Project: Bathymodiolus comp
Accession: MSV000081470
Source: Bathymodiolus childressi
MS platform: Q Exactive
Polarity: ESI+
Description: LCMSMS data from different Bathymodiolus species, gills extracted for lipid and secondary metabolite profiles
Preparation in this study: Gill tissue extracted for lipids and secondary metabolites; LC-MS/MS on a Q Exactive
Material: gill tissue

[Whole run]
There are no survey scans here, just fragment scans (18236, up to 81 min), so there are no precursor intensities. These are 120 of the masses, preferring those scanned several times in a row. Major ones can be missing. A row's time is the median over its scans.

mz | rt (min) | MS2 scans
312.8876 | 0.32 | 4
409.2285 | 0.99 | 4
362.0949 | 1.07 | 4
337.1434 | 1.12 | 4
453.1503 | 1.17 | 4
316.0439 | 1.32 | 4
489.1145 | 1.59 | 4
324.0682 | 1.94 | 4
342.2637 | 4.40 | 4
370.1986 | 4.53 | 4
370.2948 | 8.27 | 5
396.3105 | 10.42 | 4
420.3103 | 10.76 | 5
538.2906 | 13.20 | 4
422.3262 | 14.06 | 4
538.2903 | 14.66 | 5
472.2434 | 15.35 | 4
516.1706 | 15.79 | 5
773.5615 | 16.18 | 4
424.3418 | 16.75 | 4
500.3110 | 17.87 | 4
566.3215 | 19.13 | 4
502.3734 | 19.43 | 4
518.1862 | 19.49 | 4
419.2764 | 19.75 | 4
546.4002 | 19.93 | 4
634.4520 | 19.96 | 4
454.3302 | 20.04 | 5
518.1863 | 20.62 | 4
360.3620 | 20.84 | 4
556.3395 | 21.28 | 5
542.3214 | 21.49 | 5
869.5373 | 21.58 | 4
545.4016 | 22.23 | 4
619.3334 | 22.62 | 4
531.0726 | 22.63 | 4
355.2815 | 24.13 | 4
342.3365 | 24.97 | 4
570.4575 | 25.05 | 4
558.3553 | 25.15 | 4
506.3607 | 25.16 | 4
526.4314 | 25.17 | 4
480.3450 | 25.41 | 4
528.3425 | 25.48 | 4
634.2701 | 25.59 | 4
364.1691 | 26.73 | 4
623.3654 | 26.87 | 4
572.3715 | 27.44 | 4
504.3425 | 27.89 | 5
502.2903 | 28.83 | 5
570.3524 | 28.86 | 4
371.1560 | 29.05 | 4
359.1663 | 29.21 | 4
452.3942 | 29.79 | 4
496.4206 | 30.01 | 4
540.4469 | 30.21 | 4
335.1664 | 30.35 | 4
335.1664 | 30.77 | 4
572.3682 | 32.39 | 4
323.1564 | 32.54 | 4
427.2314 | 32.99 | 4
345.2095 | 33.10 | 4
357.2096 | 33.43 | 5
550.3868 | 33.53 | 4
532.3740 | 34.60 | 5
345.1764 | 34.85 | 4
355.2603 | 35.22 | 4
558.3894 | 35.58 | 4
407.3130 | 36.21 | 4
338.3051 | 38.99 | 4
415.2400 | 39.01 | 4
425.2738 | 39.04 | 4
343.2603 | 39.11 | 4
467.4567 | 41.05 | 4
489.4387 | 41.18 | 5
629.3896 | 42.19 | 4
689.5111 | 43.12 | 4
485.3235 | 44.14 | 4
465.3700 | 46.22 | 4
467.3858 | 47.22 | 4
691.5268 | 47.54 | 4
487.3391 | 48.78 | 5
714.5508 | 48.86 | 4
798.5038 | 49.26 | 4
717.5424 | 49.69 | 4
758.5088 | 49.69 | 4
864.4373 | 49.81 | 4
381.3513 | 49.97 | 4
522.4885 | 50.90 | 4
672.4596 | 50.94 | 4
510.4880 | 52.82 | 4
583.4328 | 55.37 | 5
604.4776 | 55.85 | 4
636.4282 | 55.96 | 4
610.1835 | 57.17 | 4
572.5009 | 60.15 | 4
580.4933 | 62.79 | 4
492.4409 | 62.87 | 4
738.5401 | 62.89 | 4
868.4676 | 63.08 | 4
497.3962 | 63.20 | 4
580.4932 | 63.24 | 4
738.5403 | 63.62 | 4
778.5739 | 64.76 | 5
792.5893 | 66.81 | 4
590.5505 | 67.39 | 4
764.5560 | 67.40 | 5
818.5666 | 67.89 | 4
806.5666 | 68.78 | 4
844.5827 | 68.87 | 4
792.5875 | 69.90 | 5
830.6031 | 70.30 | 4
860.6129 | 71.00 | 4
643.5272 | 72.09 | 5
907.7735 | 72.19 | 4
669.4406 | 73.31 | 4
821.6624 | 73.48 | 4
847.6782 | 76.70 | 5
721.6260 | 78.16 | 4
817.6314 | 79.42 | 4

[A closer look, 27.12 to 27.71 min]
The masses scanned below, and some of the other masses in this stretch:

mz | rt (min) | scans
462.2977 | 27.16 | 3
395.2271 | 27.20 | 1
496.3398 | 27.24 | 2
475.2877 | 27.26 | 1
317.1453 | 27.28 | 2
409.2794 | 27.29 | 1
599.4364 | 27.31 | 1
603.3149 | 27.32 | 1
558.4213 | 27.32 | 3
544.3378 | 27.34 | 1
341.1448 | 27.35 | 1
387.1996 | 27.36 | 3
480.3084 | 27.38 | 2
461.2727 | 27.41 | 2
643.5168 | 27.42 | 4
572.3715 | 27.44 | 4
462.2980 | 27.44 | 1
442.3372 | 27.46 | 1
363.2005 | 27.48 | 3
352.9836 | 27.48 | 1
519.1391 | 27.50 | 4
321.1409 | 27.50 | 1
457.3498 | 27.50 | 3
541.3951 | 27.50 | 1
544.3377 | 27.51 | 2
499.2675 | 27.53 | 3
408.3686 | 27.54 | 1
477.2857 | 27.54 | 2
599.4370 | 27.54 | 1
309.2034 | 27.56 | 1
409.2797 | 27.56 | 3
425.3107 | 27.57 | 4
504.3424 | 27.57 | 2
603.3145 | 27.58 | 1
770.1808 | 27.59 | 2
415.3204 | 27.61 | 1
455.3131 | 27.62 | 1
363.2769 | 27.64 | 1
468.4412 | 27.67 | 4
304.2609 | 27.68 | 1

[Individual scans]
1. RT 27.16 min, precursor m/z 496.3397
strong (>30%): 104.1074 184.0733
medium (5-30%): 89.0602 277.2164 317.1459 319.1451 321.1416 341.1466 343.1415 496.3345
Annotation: Lipid: LPC 16:0 (C24H50NO7P, [M+H]+).
Peaks: 104.1074 C5H14NO+; 184.0733 C5H15NO4P+

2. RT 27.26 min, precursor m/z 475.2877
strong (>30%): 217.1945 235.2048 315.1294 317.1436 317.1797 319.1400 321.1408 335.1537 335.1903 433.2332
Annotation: Unknown.

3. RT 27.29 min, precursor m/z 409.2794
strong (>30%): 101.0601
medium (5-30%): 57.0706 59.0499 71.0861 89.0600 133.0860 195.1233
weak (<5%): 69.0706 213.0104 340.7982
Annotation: Likely formula C20H40O8 ([M+H]+, ion C20H41O8+).
Peaks: 57.0706 C4H9+; 59.0499 C3H7O+; 71.0861 C5H11+; 89.0600 C4H9O2+; 101.0601 C5H9O2+; 133.0860 C6H13O3+; 195.1233 C8H19O5+

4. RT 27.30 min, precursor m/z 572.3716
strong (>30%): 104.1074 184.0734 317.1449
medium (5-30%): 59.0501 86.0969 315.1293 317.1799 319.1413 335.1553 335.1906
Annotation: Fragments are those of a lysophosphatidylcholine. Mass fits LPC 22:4, C30H54NO7P, as [M+H]+.
Peaks: 59.0501 C3H7O+; 86.0969 C5H12N+; 104.1074 C5H14NO+; 184.0734 C5H15NO4P+

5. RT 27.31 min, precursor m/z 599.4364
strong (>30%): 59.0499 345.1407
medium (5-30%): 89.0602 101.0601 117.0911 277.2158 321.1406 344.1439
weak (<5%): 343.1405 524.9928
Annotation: [M+H]+ of C30H62O11: PPG (10), CC(O)COC(C)COC(C)COC(C)COC(C)COC(C)COC(C)COC(C)COC(C)COC(C)CO, or an isomer much like it. Class: Organooxygen compounds.
Peaks: 59.0499 C3H7O+; 89.0602 C4H9O2+; 101.0601 C5H9O2+; 117.0911 C6H13O2+; 345.1407 C12H25O11+
Chance of each structure for C30H62O11 [M+H]+: 35% PPG (10), CC(O)COC(C)COC(C)COC(C)COC(C)COC(C)COC(C)COC(C)COC(C)COC(C)CO; 4% CC(O)COC(C)COC(C)COC(C)COC(C)COCC(C)OCC(C)OCC(C)OCC(C)OCC(C)O; 61% none of these

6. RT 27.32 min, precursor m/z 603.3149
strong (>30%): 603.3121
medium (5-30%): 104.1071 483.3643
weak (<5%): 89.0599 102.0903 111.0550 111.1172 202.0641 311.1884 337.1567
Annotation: Low-mass fragments fit 111.1172 C8H15+, 104.1071 C5H14NO+, 89.0599 C4H9O2+. Commonly read as 104.1071 (choline), 89.0599 (polyethylene glycol unit), though other structures fit.

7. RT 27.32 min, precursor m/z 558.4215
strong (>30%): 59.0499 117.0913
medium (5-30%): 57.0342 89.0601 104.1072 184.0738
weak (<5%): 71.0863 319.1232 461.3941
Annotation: Best structure, with high confidence: PPG (9), CC(O)COC(C)COC(C)COC(C)COC(C)COC(C)COC(C)COC(C)COC(C)CO (C27H56O10, [M+NH4]+).
Peaks: 57.0342 C3H5O+; 59.0499 C3H7O+; 89.0601 C4H9O2+ from *COC(C)CO; 117.0913 C6H13O2+
Chance of each structure for C27H56O10 [M+NH4]+: 90% PPG (9), CC(O)COC(C)COC(C)COC(C)COC(C)COC(C)COC(C)COC(C)COC(C)CO; 10% none of these

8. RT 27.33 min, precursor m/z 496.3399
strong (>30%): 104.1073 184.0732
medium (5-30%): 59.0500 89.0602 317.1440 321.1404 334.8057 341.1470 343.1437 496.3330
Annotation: lysophosphatidylcholine; LPC 16:0; C24H50NO7P; [M+H]+. The spectrum gives chain length, not branching or attachment site.
Peaks: 59.0500 C3H7O+; 104.1073 C5H14NO+; 184.0732 C5H15NO4P+

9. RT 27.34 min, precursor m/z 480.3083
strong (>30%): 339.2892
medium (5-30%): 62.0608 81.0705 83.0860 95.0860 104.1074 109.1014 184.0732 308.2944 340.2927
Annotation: Ion formula C23H47NO7P+; adduct and structure open.
Peaks: 62.0608 C2H8NO+; 81.0705 C6H9+; 83.0860 C6H11+; 95.0860 C7H11+; 104.1074 C5H14NO+; 109.1014 C8H13+; 184.0732 C5H15NO4P+; 339.2892 C21H39O3+ loss of C2H8NO4P

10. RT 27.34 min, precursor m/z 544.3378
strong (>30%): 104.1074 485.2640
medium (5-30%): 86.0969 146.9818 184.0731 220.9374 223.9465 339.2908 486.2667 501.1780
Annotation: C26H52NO7P, [M+Na]+: LPC 18:1 or an isomer (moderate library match).
Peaks: 86.0969 C5H12N+; 104.1074 C5H14NO+; 146.9818 C2H5NaO4P+; 339.2908 C21H39O3+; 485.2640 C23H43NaO7P+ loss of C3H9N

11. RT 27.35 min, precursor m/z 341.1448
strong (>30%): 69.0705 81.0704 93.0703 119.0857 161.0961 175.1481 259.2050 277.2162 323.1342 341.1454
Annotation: Neutral losses: H2O to 323.1342. Low-mass fragments fit 119.0857 C9H11+, 93.0703 C7H9+, 81.0704 C6H9+, 69.0705 C5H9+.

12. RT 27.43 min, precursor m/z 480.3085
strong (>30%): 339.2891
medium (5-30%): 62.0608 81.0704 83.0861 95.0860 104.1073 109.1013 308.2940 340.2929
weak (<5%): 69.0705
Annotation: [M+H]+ of LPE 18:1, C23H46NO7P (rule-based lipid annotation).
Peaks: 62.0608 C2H8NO+; 69.0705 C5H9+; 81.0704 C6H9+; 83.0861 C6H11+; 95.0860 C7H11+; 109.1013 C8H13+

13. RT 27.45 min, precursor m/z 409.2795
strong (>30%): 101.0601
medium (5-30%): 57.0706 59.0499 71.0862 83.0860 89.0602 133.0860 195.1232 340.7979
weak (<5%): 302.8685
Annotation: Likely formula C20H40O8 ([M+H]+, ion C20H41O8+).
Peaks: 57.0706 C4H9+; 59.0499 C3H7O+; 71.0862 C5H11+; 83.0860 C6H11+; 89.0602 C4H9O2+; 101.0601 C5H9O2+; 133.0860 C6H13O3+; 195.1232 C8H19O5+

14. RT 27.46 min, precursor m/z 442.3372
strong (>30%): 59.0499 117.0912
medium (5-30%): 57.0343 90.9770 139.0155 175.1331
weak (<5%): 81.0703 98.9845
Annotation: [M+NH4]+ of C21H44O8: PPG (7), CC(O)COC(C)COC(C)COC(C)COC(C)COC(C)COC(C)CO, or an isomer much like it.
Peaks: 57.0343 C3H5O+; 59.0499 C3H7O+; 81.0703 C6H9+; 117.0912 C6H13O2+; 175.1331 C9H19O3+
Chance of each structure for C21H44O8 [M+NH4]+: 34% PPG (7), CC(O)COC(C)COC(C)COC(C)COC(C)COC(C)COC(C)CO; 6% CC(O)COCC(C)OCC(C)OCC(C)OCC(C)OCC(C)OCC(C)O; 60% none of these

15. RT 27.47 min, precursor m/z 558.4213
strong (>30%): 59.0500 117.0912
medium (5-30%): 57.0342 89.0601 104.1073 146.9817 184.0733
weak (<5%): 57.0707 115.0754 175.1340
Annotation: Best structure, with high confidence: PPG (9), CC(O)COC(C)COC(C)COC(C)COC(C)COC(C)COC(C)COC(C)COC(C)CO (C27H56O10, [M+NH4]+). Class: Organooxygen compounds.
Peaks: 57.0342 C3H5O+; 59.0500 C3H7O+; 89.0601 C4H9O2+ from *COC(C)CO; 117.0912 C6H13O2+
Chance of each structure for C27H56O10 [M+NH4]+: 91% PPG (9), CC(O)COC(C)COC(C)COC(C)COC(C)COC(C)COC(C)COC(C)COC(C)CO; 9% none of these

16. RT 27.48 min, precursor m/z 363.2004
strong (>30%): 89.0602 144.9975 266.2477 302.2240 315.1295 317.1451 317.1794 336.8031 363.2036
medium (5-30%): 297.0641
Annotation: Low-mass fragments fit 89.0602 C4H9O2+. Commonly read as 89.0602 (polyethylene glycol unit), though other structures fit.

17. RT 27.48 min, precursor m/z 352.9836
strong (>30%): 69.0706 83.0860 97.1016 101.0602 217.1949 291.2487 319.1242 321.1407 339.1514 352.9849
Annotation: Low-mass fragments fit 101.0602 C5H9O2+, 97.1016 C7H13+, 83.0860 C6H11+, 69.0706 C5H9+.

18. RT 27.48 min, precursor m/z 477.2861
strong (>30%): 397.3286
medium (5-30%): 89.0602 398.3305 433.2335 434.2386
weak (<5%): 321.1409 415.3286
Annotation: Best ion formula, uncertain: C22H46NaO7S+. A better scan would help confirm this.

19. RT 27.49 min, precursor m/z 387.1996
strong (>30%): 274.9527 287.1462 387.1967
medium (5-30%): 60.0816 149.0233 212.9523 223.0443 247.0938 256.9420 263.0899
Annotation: Low-mass fragments fit 149.0233 C8H5O3+. Commonly read as 149.0233 (phthalate), though other structures fit.

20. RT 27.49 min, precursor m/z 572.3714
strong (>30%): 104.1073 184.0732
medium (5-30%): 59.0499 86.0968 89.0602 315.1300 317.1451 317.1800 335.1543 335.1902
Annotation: Likely the lipid LPC 22:4 (C30H54NO7P, [M+H]+).
Peaks: 59.0499 C3H7O+; 86.0968 C5H12N+; 104.1073 C5H14NO+; 184.0732 C5H15NO4P+

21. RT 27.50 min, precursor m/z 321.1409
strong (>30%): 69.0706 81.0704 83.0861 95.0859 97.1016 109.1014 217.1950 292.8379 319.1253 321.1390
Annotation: Low-mass fragments fit 109.1014 C8H13+, 97.1016 C7H13+, 95.0859 C7H11+, 83.0861 C6H11+, 81.0704 C6H9+, 69.0706 C5H9+.

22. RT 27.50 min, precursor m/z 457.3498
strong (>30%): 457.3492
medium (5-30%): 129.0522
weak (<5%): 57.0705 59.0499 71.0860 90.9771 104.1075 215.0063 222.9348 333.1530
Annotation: Low-mass fragments fit 104.1075 C5H14NO+, 71.0860 C5H11+, 57.0705 C4H9+. Commonly read as 104.1075 (choline), though other structures fit.

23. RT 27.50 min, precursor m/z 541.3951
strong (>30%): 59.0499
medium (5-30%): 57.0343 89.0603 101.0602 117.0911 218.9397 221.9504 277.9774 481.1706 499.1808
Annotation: [M+H]+ of C27H56O10; probably PPG (9), CC(O)COC(C)COC(C)COC(C)COC(C)COC(C)COC(C)COC(C)COC(C)CO or a near isomer.
Peaks: 57.0343 C3H5O+; 59.0499 C3H7O+; 89.0603 C4H9O2+; 101.0602 C5H9O2+; 117.0911 C6H13O2+
Chance of each structure for C27H56O10 [M+H]+: 50% PPG (9), CC(O)COC(C)COC(C)COC(C)COC(C)COC(C)COC(C)COC(C)COC(C)CO; 50% none of these

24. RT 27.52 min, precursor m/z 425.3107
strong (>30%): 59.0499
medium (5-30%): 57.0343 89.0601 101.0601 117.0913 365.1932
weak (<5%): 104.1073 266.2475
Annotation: [M+H]+ of C21H44O8, probably PPG (7), CC(O)COC(C)COC(C)COC(C)COC(C)COC(C)COC(C)CO.
Peaks: 57.0343 C3H5O+; 59.0499 C3H7O+; 89.0601 C4H9O2+ from *COC(C)CO; 101.0601 C5H9O2+; 117.0913 C6H13O2+
Chance of each structure for C21H44O8 [M+H]+: 71% PPG (7), CC(O)COC(C)COC(C)COC(C)COC(C)COC(C)COC(C)CO; 29% none of these

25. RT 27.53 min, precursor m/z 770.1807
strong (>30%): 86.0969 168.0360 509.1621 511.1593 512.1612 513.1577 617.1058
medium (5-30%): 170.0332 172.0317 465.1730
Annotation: Low-mass fragments fit 86.0969 C5H12N+. Commonly read as 86.0969 (leucine or isoleucine immonium), though other structures fit.

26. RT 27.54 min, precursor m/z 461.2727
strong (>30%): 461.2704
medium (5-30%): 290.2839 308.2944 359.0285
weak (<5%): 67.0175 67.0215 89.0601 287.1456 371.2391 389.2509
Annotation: Low-mass fragments fit 89.0601 C4H9O2+, 67.0175 C4H3O+. Commonly read as 89.0601 (polyethylene glycol unit), though other structures fit.

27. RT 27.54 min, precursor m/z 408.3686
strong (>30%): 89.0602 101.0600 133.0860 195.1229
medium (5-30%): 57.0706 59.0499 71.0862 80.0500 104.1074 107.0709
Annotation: Likely formula C22H46O5 ([M+NH4]+, ion C22H50NO5+). Class: Organooxygen compounds.
Peaks: 57.0706 C4H9+; 59.0499 C3H7O+; 71.0862 C5H11+; 101.0600 C5H9O2+; 107.0709 C4H11O3+; 195.1229 C8H19O5+
Chance of each structure for C22H46O5 [M+NH4]+: 45% 2-[2-[2-(2-tetradecoxyethoxy)ethoxy]ethoxy]ethanol, CCCCCCCCCCCCCCOCCOCCOCCOCCO; 55% none of these

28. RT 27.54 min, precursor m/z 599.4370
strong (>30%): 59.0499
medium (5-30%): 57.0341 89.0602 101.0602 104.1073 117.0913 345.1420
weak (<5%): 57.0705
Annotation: [M+H]+ of C30H62O11: PPG (10), CC(O)COC(C)COC(C)COC(C)COC(C)COC(C)COC(C)COC(C)COC(C)COC(C)CO, or an isomer much like it.
Peaks: 57.0341 C3H5O+; 59.0499 C3H7O+; 89.0602 C4H9O2+; 101.0602 C5H9O2+; 117.0913 C6H13O2+
Chance of each structure for C30H62O11 [M+H]+: 35% PPG (10), CC(O)COC(C)COC(C)COC(C)COC(C)COC(C)COC(C)COC(C)COC(C)COC(C)CO; 4% CC(O)COC(C)COC(C)COC(C)COC(C)COCC(C)OCC(C)OCC(C)OCC(C)OCC(C)O; 61% none of these

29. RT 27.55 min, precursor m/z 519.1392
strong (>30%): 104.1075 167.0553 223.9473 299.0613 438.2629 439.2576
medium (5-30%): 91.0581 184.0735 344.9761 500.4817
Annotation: Low-mass fragments fit 104.1075 C5H14NO+. Commonly read as 104.1075 (choline), though other structures fit.

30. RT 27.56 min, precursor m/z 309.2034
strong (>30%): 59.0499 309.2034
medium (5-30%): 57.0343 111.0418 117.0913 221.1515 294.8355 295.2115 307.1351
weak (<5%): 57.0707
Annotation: Tentatively 2,2,4-Trimethyl-1,3-pentadienol diisobutyrate, CC(C)C(=O)OCC(C)(C)C(OC(=O)C(C)C)C(C)C (C16H30O4, [M+Na]+).
Peaks: 57.0343 C3H5O+; 57.0707 C4H9+; 59.0499 C3H7O+; 111.0418 C4H8NaO2+ loss of C12H22O2; 117.0913 C6H13O2+ loss of C10H17NaO2; 221.1515 C12H22NaO2+ loss of C4H8O2; 309.2034 C16H30NaO4+ (precursor)
Chance of each structure for C16H30O4 [M+Na]+: 52% 2,2,4-Trimethyl-1,3-pentadienol diisobutyrate, CC(C)C(=O)OCC(C)(C)C(OC(=O)C(C)C)C(C)C; 48% none of these

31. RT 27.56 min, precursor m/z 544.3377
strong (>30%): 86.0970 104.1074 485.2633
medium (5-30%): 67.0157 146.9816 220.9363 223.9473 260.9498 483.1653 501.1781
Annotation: Likely the lipid LPC 18:1 (C26H52NO7P, [M+Na]+).
Peaks: 67.0157 C2H4NaO+; 86.0970 C5H12N+; 104.1074 C5H14NO+; 146.9816 C2H5NaO4P+

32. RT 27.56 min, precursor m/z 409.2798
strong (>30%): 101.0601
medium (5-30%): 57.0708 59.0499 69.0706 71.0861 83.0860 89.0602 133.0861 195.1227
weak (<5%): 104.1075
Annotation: Likely formula C20H40O8 ([M+H]+, ion C20H41O8+).
Peaks: 57.0708 C4H9+; 59.0499 C3H7O+; 69.0706 C5H9+; 71.0861 C5H11+; 83.0860 C6H11+; 89.0602 C4H9O2+; 101.0601 C5H9O2+; 133.0861 C6H13O3+; 195.1227 C8H19O5+

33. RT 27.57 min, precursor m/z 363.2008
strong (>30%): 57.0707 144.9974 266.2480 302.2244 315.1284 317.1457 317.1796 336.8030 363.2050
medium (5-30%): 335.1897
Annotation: No annotation.

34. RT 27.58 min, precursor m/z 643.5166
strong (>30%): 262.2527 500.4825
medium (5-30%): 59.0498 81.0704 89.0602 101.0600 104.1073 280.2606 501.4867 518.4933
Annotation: [M+H]+ of C36H71N2O5P; a weak lead is CCCCCCCCCC=CCCC=CC(O)C(COP(=O)(O)CCN)NC(=O)CCCCCCCCCCCCCCC or something close to it. Class: Sphingolipids.
Peaks: 59.0498 C3H7O+; 81.0704 C6H9+; 101.0600 C5H9O2+; 104.1073 C5H14NO+; 500.4825 C34H62NO+; 518.4933 C34H64NO2+ loss of C2H8NO3P
Chance of each structure for C36H71N2O5P [M+H]+: 37% CCCCCCCCCC=CCCC=CC(O)C(COP(=O)(O)CCN)NC(=O)CCCCCCCCCCCCCCC; 63% none of these

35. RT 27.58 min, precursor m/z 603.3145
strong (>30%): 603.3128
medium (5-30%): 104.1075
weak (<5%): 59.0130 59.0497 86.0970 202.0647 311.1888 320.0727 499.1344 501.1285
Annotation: Low-mass fragments fit 104.1075 C5H14NO+, 86.0970 C5H12N+, 59.0497 C3H7O+, 59.0130 C2H3O2+. Commonly read as 104.1075 (choline), 86.0970 (leucine or isoleucine immonium), though other structures fit.

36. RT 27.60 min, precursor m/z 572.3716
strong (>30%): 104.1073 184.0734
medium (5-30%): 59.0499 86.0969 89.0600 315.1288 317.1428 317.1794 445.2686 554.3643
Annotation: Likely the lipid LPC 22:4 (C30H54NO7P, [M+H]+).
Peaks: 59.0499 C3H7O+; 86.0969 C5H12N+; 104.1073 C5H14NO+; 184.0734 C5H15NO4P+

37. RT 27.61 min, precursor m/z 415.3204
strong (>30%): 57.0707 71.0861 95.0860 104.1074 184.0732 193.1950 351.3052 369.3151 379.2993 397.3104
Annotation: Neutral losses: H2O to 397.3104, 2 H2O to 379.2993, CH2O2 to 369.3151, CH2O2 + H2O to 351.3052. Low-mass fragments fit 104.1074 C5H14NO+, 95.0860 C7H11+, 71.0861 C5H11+. Commonly read as 104.1074 (choline), though other structures fit.

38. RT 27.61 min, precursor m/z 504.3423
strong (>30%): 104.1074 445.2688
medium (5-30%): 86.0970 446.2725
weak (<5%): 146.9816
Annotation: A weak lead: LPC O-16:0, C24H52NO6P, [M+Na]+.
Peaks: 86.0970 C5H12N+; 104.1074 C5H14NO+; 146.9816 C2H5NaO4P+; 445.2688 C21H43NaO6P+ loss of C3H9N

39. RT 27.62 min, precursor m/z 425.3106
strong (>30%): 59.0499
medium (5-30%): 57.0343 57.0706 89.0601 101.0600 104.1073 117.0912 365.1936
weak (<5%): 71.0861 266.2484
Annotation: [M+H]+ of C21H44O8, probably PPG (7), CC(O)COC(C)COC(C)COC(C)COC(C)COC(C)COC(C)CO. Class: Organooxygen compounds.
Peaks: 57.0343 C3H5O+; 57.0706 C4H9+; 59.0499 C3H7O+; 89.0601 C4H9O2+ from *COC(C)CO; 101.0600 C5H9O2+; 117.0912 C6H13O2+
Chance of each structure for C21H44O8 [M+H]+: 71% PPG (7), CC(O)COC(C)COC(C)COC(C)COC(C)COC(C)COC(C)CO; 29% none of these

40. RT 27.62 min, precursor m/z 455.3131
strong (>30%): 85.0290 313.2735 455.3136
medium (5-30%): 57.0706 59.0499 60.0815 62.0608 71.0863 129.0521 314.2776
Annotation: Low-mass fragments fit 85.0290 C4H5O2+. Commonly read as 85.0290 (the acylcarnitine marker), though other structures fit.

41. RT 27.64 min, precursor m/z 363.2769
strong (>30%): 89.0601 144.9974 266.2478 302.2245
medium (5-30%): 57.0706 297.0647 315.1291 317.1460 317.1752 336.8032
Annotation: Low-mass fragments fit 89.0601 C4H9O2+, 57.0706 C4H9+. Commonly read as 89.0601 (polyethylene glycol unit), though other structures fit.

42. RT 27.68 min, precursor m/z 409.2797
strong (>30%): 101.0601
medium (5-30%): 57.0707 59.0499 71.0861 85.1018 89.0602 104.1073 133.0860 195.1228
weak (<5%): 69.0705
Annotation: Likely formula C20H40O8 ([M+H]+, ion C20H41O8+).
Peaks: 57.0707 C4H9+; 59.0499 C3H7O+; 71.0861 C5H11+; 85.1018 C6H13+; 89.0602 C4H9O2+; 101.0601 C5H9O2+; 133.0860 C6H13O3+; 195.1228 C8H19O5+

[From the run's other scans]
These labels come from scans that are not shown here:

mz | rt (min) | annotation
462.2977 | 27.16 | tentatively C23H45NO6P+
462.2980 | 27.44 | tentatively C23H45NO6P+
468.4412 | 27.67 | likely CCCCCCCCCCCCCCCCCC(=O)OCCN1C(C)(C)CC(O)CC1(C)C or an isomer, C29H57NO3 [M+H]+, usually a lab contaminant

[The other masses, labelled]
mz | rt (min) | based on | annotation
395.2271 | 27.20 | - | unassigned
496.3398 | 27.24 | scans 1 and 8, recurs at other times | LPC 16:0, C24H50NO7P [M+H]+ (perhaps background, or a peak's tail)
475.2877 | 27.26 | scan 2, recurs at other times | unassigned (perhaps background, or a peak's tail)
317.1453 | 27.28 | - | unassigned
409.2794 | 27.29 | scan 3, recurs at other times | probably C20H40O8 [M+H]+ (perhaps background, or a peak's tail)
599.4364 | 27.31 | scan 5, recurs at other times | PPG (10) or an isomer, C30H62O11 [M+H]+, usually a lab contaminant (perhaps background, or a peak's tail)
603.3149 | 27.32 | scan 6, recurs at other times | unassigned (perhaps background, or a peak's tail)
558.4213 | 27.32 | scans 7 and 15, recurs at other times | PPG (9), C27H56O10 [M+NH4]+, usually a lab contaminant (perhaps background, or a peak's tail)
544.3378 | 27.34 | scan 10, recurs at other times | tentatively LPC 18:1 or an isomer, C26H52NO7P [M+Na]+ (perhaps background, or a peak's tail)
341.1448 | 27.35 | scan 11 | unassigned
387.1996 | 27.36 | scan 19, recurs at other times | unassigned (perhaps background, or a peak's tail)
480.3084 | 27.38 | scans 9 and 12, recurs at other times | LPE 18:1, C23H46NO7P [M+H]+ (perhaps background, or a peak's tail)
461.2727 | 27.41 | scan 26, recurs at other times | unassigned (perhaps background, or a peak's tail)
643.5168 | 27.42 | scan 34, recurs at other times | tentatively CCCCCCCCCC=CCCC=CC(O)C(COP(=O)(O)CCN)NC(=O)CCCCCCCCCCCCCCC or an isomer, C36H71N2O5P [M+H]+ (perhaps background, or a peak's tail)
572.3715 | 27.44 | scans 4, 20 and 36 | LPC 22:4, C30H54NO7P [M+H]+
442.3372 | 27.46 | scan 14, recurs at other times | PPG (7) or an isomer, C21H44O8 [M+NH4]+, usually a lab contaminant (perhaps background, or a peak's tail)
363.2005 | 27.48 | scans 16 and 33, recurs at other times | unassigned (perhaps background, or a peak's tail)
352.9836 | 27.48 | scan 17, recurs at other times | unassigned (perhaps background, or a peak's tail)
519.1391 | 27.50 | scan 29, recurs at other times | unassigned (perhaps background, or a peak's tail)
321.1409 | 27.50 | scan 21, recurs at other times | unassigned (perhaps background, or a peak's tail)
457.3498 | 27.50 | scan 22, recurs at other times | unassigned (perhaps background, or a peak's tail)
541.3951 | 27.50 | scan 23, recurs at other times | likely PPG (9) or an isomer, C27H56O10 [M+H]+, usually a lab contaminant (perhaps background, or a peak's tail)
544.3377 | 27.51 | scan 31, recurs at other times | likely LPC 18:1, C26H52NO7P [M+Na]+ (perhaps background, or a peak's tail)
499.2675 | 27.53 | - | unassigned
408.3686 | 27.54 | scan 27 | probably C22H46O5 [M+NH4]+, in a PEG-type series, so probably a contaminant
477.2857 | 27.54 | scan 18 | tentatively C22H46NaO7S+
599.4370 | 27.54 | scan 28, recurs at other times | PPG (10) or an isomer, C30H62O11 [M+H]+, usually a lab contaminant (perhaps background, or a peak's tail)
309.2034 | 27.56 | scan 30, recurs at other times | tentatively 2,2,4-Trimethyl-1,3-pentadienol diisobutyrate, C16H30O4 [M+Na]+, usually a lab contaminant (perhaps background, or a peak's tail)
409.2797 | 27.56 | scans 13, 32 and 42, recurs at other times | probably C20H40O8 [M+H]+ (perhaps background, or a peak's tail)
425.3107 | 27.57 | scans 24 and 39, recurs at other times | likely PPG (7), C21H44O8 [M+H]+, usually a lab contaminant (perhaps background, or a peak's tail)
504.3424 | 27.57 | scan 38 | tentatively LPC O-16:0, C24H52NO6P [M+Na]+
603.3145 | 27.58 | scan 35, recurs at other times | unassigned (perhaps background, or a peak's tail)
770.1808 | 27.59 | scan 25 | unassigned
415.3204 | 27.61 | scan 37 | unassigned
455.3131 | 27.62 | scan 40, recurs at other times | unassigned (perhaps background, or a peak's tail)
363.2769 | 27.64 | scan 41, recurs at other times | unassigned (perhaps background, or a peak's tail)
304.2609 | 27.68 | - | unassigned